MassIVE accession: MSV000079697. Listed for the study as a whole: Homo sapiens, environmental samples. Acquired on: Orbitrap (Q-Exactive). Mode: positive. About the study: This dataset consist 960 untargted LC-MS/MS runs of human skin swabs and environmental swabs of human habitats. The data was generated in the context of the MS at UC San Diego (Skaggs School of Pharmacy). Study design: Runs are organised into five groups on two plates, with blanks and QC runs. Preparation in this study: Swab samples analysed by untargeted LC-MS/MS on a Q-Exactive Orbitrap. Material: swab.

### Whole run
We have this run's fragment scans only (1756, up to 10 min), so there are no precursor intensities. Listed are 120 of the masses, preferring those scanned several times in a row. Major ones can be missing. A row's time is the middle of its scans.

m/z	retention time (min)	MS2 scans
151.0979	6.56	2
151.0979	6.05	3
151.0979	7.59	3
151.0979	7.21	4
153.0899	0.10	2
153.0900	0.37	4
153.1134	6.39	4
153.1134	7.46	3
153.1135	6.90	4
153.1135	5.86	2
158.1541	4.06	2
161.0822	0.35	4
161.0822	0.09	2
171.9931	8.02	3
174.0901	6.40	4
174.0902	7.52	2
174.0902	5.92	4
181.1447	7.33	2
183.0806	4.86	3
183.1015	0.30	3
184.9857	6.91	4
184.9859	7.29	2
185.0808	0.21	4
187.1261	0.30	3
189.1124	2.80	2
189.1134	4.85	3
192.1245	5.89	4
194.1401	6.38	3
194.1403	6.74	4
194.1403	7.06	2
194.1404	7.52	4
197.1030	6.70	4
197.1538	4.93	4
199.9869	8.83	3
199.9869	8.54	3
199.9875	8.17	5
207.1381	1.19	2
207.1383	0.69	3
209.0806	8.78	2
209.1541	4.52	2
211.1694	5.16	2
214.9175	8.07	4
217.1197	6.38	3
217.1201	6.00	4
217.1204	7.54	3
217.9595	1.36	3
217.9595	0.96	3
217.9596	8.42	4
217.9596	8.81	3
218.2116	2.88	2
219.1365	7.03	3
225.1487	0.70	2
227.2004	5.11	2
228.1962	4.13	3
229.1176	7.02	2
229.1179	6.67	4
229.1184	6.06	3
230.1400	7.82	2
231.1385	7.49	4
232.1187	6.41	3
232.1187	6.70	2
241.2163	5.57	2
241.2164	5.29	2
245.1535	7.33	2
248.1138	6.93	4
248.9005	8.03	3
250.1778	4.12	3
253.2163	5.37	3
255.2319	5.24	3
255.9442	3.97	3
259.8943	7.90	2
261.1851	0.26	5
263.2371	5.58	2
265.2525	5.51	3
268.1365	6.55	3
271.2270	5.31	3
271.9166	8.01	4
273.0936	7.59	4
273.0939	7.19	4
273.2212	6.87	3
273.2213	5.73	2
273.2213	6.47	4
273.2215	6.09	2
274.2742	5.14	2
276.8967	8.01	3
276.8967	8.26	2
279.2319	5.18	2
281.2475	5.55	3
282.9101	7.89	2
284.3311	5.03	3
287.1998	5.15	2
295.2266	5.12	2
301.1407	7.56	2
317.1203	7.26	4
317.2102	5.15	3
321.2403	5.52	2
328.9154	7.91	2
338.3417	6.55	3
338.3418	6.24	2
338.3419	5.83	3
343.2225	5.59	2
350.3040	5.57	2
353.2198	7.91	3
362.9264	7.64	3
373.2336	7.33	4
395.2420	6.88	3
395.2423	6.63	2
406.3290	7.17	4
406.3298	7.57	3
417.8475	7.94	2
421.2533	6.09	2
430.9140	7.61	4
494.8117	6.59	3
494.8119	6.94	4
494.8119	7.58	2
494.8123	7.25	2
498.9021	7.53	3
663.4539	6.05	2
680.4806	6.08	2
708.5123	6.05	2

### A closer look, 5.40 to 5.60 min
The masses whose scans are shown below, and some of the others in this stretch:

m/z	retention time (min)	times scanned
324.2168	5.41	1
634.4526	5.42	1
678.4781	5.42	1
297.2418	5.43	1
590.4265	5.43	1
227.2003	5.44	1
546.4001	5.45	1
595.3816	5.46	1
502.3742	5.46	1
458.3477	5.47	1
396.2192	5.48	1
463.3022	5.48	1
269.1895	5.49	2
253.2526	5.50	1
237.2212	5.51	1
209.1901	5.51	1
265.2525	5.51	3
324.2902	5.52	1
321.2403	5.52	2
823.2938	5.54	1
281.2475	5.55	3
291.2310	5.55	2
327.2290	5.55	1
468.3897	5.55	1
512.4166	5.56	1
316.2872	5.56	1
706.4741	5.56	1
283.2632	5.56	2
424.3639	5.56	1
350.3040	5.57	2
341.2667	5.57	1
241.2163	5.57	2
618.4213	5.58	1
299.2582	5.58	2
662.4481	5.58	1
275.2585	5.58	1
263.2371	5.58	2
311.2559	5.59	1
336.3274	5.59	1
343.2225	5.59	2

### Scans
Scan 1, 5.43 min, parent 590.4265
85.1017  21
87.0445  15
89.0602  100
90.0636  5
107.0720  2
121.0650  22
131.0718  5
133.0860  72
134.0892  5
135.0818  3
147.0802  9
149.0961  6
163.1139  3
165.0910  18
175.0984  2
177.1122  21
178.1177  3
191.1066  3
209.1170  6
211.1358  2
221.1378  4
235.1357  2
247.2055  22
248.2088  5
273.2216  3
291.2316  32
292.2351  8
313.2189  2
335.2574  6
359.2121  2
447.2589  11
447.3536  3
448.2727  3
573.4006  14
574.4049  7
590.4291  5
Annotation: [M+NH4]+ of C31H56O9; a weak lead is CCCCCCCCCc1ccc(OCCOCCOCCOCCOCCOCCOCCOCCO)cc1 or something close to it.
Peaks: 85.1017 C6H13+; 87.0445 C4H7O2+; 121.0650 C8H9O+; 147.0802 C10H11O+; 149.0961 C10H13O+; 165.0910 C10H13O2+; 209.1170 C12H17O3+; 247.2055 C17H27O+; 291.2316 C19H31O2+; 447.2589 C22H39O9+; 573.4006 C31H57O9+ (NH3 lost); 590.4291 C31H60NO9+ (precursor)
Possible structures for C31H56O9 [M+NH4]+ (probability): 0.30 CCCCCCCCCc1ccc(OCCOCCOCCOCCOCCOCCOCCOCCO)cc1; 0.20 CCCCCCC(C)(C)c1ccc(OCCOCCOCCOCCOCCOCCOCCOCCO)cc1; 0.50 something else

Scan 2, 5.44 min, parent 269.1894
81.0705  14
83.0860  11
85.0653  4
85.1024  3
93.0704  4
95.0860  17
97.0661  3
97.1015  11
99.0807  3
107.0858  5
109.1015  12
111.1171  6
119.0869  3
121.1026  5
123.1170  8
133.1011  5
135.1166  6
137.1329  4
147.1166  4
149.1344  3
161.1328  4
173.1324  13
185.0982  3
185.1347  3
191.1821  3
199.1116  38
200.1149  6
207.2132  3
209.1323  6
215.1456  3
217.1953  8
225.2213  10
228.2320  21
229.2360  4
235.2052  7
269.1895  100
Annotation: Ion formula probably C19H25O+. This scan alone may not settle the call.
Peaks: 81.0705 C6H9+; 83.0860 C6H11+; 85.0653 C5H9O+; 85.1024 C6H13+; 93.0704 C7H9+; 95.0860 C7H11+; 97.1015 C7H13+; 99.0807 C6H11O+; 107.0858 C8H11+; 109.1015 C8H13+; 111.1171 C8H15+; 123.1170 C9H15+; 133.1011 C10H13+; 135.1166 C10H15+; 137.1329 C10H17+; 147.1166 C11H15+; 161.1328 C12H17+; 173.1324 C13H17+ (C6H8O lost); 199.1116 C14H15O+ (C5H10 lost); 209.1323 C16H17+ (C3H8O lost); 269.1895 C19H25O+ (precursor)

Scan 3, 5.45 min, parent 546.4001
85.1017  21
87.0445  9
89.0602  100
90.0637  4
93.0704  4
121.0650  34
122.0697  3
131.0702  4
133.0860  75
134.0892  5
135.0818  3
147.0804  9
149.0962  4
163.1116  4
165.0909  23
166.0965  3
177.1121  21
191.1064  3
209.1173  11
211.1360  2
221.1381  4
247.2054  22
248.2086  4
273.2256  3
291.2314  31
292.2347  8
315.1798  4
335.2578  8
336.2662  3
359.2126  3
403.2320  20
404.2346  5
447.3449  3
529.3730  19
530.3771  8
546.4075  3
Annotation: [M+NH4]+ of C29H52O8; a weak lead is CCCCCCCCCc1ccc(OCCOCCOCCOCCOCCOCCOCCO)cc1 or something close to it. Likely class: Benzene and substituted derivatives.
Peaks: 85.1017 C6H13+; 87.0445 C4H7O2+; 121.0650 C8H9O+; 147.0804 C10H11O+; 163.1116 C11H15O+; 165.0909 C10H13O2+; 209.1173 C12H17O3+; 247.2054 C17H27O+; 291.2314 C19H31O2+; 403.2320 C20H35O8+; 529.3730 C29H53O8+ (NH3 lost); 546.4075 C29H56NO8+ (precursor)
Possible structures for C29H52O8 [M+NH4]+ (probability): 0.22 CCCCCCCCCc1ccc(OCCOCCOCCOCCOCCOCCOCCO)cc1; 0.18 CCCCCCC(C)(C)c1ccc(OCCOCCOCCOCCOCCOCCOCCO)cc1; 0.60 something else

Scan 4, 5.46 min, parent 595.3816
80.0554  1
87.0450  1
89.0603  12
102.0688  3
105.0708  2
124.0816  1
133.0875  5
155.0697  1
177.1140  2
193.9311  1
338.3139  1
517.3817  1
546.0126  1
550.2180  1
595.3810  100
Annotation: Appears at about the same time as scan 1, and together they fit one molecule, C31H56O9, as [M+NH4]+ there and [M+Na]+ here. So this ion is probably C31H56NaO9+.

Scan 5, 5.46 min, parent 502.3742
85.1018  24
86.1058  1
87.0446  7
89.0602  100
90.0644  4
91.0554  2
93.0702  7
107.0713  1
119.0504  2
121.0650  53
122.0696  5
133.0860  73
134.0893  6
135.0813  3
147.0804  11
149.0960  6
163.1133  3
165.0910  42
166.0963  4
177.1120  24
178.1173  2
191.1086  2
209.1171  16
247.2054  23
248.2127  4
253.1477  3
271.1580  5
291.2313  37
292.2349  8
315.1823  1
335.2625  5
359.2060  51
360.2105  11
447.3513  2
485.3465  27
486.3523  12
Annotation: Likely formula C27H48O7 ([M+NH4]+, ion C27H52NO7+).
Peaks: 85.1018 C6H13+; 87.0446 C4H7O2+; 93.0702 C7H9+; 121.0650 C8H9O+; 147.0804 C10H11O+; 149.0960 C10H13O+; 165.0910 C10H13O2+; 209.1171 C12H17O3+; 247.2054 C17H27O+; 359.2060 C18H31O7+; 485.3465 C27H49O7+ (NH3 lost)
Possible structures for C27H48O7 [M+NH4]+ (probability): 0.21 CCCCCCC(C)(C)c1ccc(OCCOCCOCCOCCOCCOCCO)cc1; 0.14 CCCCCCCCCc1ccc(OCCOCCOCCOCCOCCOCCO)cc1; 0.65 something else

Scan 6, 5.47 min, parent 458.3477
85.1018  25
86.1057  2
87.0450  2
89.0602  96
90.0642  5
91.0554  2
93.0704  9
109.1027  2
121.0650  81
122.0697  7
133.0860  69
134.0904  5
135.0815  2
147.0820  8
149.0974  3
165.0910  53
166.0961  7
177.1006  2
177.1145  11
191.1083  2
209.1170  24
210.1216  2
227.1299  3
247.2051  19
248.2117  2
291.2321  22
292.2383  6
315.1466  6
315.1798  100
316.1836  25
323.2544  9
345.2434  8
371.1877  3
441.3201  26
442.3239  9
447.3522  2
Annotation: Likely formula C25H44O6 ([M+NH4]+, ion C25H48NO6+). Likely class: Benzene and substituted derivatives.
Peaks: 85.1018 C6H13+; 93.0704 C7H9+; 121.0650 C8H9O+; 165.0910 C10H13O2+; 209.1170 C12H17O3+; 247.2051 C17H27O+; 315.1798 C16H27O6+; 345.2434 C22H33O3+; 441.3201 C25H45O6+ (NH3 lost)
Possible structures for C25H44O6 [M+NH4]+ (probability): 0.28 CCCCCCC(C)(C)c1ccc(OCCOCCOCCOCCOCCO)cc1; 0.14 CCCCCCCCCc1ccc(OCCOCCOCCOCCOCCO)cc1; 0.58 something else

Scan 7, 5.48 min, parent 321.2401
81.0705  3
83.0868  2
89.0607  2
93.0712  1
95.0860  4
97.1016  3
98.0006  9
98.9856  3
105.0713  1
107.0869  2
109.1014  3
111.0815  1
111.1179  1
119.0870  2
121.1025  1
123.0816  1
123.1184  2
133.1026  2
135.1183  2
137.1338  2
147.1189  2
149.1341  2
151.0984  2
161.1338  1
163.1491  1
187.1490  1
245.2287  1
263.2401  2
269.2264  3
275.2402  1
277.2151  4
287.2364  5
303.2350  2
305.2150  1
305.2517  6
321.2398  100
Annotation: Likely formula C18H34O3 ([M+Na]+, ion C18H34NaO3+).

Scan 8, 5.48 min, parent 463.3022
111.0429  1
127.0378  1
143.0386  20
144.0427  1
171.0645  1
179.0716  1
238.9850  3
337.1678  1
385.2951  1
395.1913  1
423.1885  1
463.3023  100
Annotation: Elutes with scan 6, and together they fit one molecule, C25H44O6, as [M+NH4]+ there and [M+Na]+ here. So this ion is probably C25H44NaO6+.

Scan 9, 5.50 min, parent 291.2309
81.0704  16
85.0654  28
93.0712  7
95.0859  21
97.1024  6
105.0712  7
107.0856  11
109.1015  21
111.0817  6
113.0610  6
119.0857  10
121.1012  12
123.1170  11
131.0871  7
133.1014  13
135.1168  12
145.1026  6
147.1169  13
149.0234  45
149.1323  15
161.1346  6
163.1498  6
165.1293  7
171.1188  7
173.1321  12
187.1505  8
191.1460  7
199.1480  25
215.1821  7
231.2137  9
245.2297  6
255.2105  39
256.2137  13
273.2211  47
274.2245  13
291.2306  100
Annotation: Ion formula probably C17H32NaO2+.

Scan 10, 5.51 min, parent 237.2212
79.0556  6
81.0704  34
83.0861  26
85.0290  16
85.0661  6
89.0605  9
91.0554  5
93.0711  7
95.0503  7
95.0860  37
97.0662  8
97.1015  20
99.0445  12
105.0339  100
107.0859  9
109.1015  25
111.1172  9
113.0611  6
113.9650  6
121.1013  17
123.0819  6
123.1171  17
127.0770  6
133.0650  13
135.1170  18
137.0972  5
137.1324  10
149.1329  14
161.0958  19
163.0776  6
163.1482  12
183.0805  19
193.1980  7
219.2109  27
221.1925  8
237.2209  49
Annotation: Ion formula C16H29O+; adduct and structure open.
Peaks: 81.0704 C6H9+; 83.0861 C6H11+; 91.0554 C7H7+; 93.0711 C7H9+; 95.0503 C6H7O+; 95.0860 C7H11+; 97.1015 C7H13+; 107.0859 C8H11+; 109.1015 C8H13+; 111.1172 C8H15+; 121.1013 C9H13+; 123.1171 C9H15+; 135.1170 C10H15+; 137.0972 C9H13O+; 137.1324 C10H17+; 149.1329 C11H17+ (C5H12O lost); 163.1482 C12H19+ (C4H10O lost); 219.2109 C16H27+ (H2O lost); 237.2209 C16H29O+ (precursor)

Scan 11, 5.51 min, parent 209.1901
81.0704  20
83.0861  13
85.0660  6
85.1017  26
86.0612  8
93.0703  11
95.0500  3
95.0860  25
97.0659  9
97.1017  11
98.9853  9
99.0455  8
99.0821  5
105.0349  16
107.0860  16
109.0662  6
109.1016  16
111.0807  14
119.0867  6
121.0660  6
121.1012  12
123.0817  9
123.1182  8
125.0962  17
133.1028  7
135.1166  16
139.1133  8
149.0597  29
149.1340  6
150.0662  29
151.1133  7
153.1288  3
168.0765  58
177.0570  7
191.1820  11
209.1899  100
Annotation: Ion formula C14H25O+; adduct and structure open.

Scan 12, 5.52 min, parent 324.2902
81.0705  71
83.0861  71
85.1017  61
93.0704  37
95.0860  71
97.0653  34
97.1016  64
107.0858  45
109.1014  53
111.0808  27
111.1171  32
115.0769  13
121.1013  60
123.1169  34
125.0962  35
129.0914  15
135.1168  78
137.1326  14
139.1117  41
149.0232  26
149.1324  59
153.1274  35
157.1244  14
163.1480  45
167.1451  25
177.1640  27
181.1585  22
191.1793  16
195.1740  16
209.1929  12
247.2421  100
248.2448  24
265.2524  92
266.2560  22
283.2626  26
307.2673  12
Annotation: Ion formula probably C20H38NO2+.
Peaks: 81.0705 C6H9+; 83.0861 C6H11+; 85.1017 C6H13+; 93.0704 C7H9+; 95.0860 C7H11+; 97.0653 C6H9O+; 97.1016 C7H13+; 107.0858 C8H11+; 109.1014 C8H13+; 111.0808 C7H11O+; 111.1171 C8H15+; 121.1013 C9H13+; 123.1169 C9H15+; 125.0962 C8H13O+; 129.0914 C7H13O2+; 135.1168 C10H15+; 137.1326 C10H17+; 139.1117 C9H15O+; 149.1324 C11H17+; 153.1274 C10H17O+; 163.1480 C12H19+; 177.1640 C13H21+; 181.1585 C12H21O+; 191.1793 C14H23+; 195.1740 C13H23O+; 247.2421 C18H31+ (C2H7NO2 lost); 265.2524 C18H33O+ (C2H5NO lost); 283.2626 C18H35O2+ (C2H3N lost)

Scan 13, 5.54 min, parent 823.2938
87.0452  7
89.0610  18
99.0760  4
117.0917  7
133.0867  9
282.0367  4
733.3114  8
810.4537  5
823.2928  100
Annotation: Small ions: 133.0867 C6H13O3+, 117.0917 C6H13O2+. Commonly read as 133.0867 (polyethylene glycol unit), though other structures fit. Formula: undetermined. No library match.

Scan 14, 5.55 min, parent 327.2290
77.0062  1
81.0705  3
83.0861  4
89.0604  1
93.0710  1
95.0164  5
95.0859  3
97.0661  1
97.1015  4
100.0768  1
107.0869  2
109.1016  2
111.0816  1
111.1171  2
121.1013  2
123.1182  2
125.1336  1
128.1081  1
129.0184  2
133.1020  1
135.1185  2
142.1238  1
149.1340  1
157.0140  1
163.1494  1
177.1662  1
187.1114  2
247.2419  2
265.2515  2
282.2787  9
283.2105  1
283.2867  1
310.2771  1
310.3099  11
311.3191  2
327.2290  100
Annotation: Ion formula C20H32NaO2+; adduct and structure open. Another ion of the same compound would help confirm this.

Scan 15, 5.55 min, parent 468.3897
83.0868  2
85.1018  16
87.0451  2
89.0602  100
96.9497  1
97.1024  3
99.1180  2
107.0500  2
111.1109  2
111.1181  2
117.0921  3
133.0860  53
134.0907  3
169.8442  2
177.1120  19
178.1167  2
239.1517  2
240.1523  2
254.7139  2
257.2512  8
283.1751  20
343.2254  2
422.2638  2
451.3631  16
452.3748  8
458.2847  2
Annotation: Likely formula C24H50O7 ([M+NH4]+, ion C24H54NO7+).
Peaks: 85.1018 C6H13+; 283.1751 C12H27O7+; 451.3631 C24H51O7+ (NH3 lost)
Possible structures for C24H50O7 [M+NH4]+ (probability): 0.38 Hexaethylene glycol monododecyl ether, CCCCCCCCCCCCOCCOCCOCCOCCOCCOCCO; 0.05 CCCCCCCCCCC(C)OCCOCCOCCOCCOCCOCCO (in silico); 0.57 something else

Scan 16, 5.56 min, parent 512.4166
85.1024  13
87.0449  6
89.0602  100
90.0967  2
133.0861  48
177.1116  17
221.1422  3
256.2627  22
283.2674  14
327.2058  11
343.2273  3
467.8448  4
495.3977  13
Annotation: Likely formula C26H54O8 ([M+NH4]+, ion C26H58NO8+). Likely class: Organooxygen compounds. This scan alone may not settle the call.
Peaks: 87.0449 C4H7O2+; 89.0602 C4H9O2+; 133.0861 C6H13O3+; 177.1116 C8H17O4+
Possible structures for C26H54O8 [M+NH4]+ (probability): 0.27 Dodecylheptaglycol, CCCCCCCCCCCCOCCOCCOCCOCCOCCOCCOCCO; 0.04 CCCCCCCCCCC(C)OCCOCCOCCOCCOCCOCCOCCO (in silico); 0.69 something else

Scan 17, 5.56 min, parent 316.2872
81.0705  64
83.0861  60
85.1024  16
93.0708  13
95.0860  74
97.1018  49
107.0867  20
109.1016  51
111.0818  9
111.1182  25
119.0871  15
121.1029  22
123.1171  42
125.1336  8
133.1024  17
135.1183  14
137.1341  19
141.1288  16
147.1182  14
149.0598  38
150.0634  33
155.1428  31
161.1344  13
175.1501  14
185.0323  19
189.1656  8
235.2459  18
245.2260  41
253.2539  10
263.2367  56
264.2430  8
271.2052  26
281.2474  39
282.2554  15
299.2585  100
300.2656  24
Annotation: Small ions: 125.1336 C9H17+, 109.1016 C8H13+, 97.1018 C7H13+, 95.0860 C7H11+, 93.0708 C7H9+, 83.0861 C6H11+, 81.0705 C6H9+. Formula: undetermined. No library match.

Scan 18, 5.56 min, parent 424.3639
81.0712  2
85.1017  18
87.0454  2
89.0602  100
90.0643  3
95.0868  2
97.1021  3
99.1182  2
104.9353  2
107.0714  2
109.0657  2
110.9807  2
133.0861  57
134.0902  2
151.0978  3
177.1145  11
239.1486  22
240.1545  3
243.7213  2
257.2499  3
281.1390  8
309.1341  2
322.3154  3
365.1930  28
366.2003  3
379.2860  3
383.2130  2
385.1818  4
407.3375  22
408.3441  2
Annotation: [M+NH4]+ of C22H46O6; probably Laureth-5, CCCCCCCCCCCCOCCOCCOCCOCCOCCO or a near isomer.
Peaks: 85.1017 C6H13+; 239.1486 C10H23O6+; 407.3375 C22H47O6+ (NH3 lost)

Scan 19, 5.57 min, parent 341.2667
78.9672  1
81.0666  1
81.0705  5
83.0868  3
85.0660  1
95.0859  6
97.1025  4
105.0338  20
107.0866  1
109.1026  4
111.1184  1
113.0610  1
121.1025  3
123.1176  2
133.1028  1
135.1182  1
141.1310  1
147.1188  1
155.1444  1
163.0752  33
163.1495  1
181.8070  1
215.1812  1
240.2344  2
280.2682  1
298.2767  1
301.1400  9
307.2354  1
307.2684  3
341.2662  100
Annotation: Small ions: 123.1176 C9H15+, 95.0859 C7H11+, 81.0705 C6H9+. Formula: undetermined. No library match.

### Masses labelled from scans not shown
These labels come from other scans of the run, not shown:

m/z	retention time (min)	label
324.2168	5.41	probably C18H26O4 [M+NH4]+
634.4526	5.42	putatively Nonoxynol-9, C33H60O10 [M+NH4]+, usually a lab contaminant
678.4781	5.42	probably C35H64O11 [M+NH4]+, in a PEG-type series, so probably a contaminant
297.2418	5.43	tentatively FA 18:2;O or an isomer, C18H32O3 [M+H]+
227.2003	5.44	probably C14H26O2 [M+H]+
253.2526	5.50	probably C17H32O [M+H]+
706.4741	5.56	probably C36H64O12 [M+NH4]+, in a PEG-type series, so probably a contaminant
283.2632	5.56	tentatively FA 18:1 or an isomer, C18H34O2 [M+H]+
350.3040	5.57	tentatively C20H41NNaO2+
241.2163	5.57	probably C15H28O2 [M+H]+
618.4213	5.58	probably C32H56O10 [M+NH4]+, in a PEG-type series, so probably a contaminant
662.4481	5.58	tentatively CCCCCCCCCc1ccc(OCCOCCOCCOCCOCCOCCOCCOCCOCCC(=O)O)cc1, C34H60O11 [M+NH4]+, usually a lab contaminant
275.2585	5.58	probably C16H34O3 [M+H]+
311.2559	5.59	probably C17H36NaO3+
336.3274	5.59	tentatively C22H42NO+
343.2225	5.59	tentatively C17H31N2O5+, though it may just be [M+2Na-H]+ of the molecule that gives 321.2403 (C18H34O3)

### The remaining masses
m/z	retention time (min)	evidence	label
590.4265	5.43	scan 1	tentatively CCCCCCCCCc1ccc(OCCOCCOCCOCCOCCOCCOCCOCCO)cc1 or an isomer, C31H56O9 [M+NH4]+, usually a lab contaminant
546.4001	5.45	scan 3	tentatively CCCCCCCCCc1ccc(OCCOCCOCCOCCOCCOCCOCCO)cc1 or an isomer, C29H52O8 [M+NH4]+, usually a lab contaminant
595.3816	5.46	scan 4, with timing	probably [M+Na]+ of the molecule that gives 590.4265 (tentatively CCCCCCCCCc1ccc(OCCOCCOCCOCCOCCOCCOCCOCCO)cc1 or an isomer), usually a lab contaminant
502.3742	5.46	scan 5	probably C27H48O7 [M+NH4]+, in a PEG-type series, so probably a contaminant
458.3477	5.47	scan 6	probably C25H44O6 [M+NH4]+, in a PEG-type series, so probably a contaminant
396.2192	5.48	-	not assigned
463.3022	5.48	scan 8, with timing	probably [M+Na]+ of the molecule that gives 458.3477 (C25H44O6), in a PEG-type series, so probably a contaminant
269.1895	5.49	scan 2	tentatively C19H25O+
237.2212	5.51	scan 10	C16H29O+
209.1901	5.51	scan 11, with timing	probably [M+H-H2O]+ of the molecule that gives 227.2003 (C14H26O2)
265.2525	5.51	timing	probably [M+H-H2O]+ of the molecule that gives 283.2632 (tentatively FA 18:1 or an isomer)
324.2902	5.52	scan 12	tentatively C20H38NO2+
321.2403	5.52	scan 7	probably C18H34O3 [M+Na]+
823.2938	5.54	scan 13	not assigned
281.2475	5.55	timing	probably [M+H-H2O]+ of the molecule that gives 321.2403 (C18H34O3)
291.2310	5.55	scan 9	tentatively C17H32NaO2+
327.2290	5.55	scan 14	probably C20H32NaO2+
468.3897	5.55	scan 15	probably C24H50O7 [M+NH4]+
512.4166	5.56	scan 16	probably C26H54O8 [M+NH4]+
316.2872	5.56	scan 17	not assigned
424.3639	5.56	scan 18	likely Laureth-5 or an isomer, C22H46O6 [M+NH4]+, usually a lab contaminant
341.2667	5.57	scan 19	not assigned
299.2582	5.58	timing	probably [M+H]+ of the molecule that gives 321.2403 (C18H34O3)
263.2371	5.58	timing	probably [M+H-2H2O]+ of the molecule that gives 321.2403 (C18H34O3)

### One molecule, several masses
- At 5.43 min, 2 masses probably come from one molecule, tentatively CCCCCCCCCc1ccc(OCCOCCOCCOCCOCCOCCOCCOCCO)cc1 or an isomer (C31H56O9), usually a lab contaminant: 590.4265 [M+NH4]+ and 595.3816 [M+Na]+.
- At 5.44 min, 2 masses probably come from one molecule, C14H26O2: 227.2003 [M+H]+ and 209.1901 [M+H-H2O]+.
- At 5.47 min, 2 masses probably come from one molecule, C25H44O6, in a PEG-type series, so probably a contaminant: 458.3477 [M+NH4]+ and 463.3022 [M+Na]+.
- At 5.52 min, 4 masses probably come from one molecule, C18H34O3: 321.2403 [M+Na]+, 299.2582 [M+H]+, 281.2475 [M+H-H2O]+ and 263.2371 [M+H-2H2O]+.
- At 5.56 min, 2 masses probably come from one molecule, tentatively FA 18:1 or an isomer (C18H34O2): 283.2632 [M+H]+ and 265.2525 [M+H-H2O]+.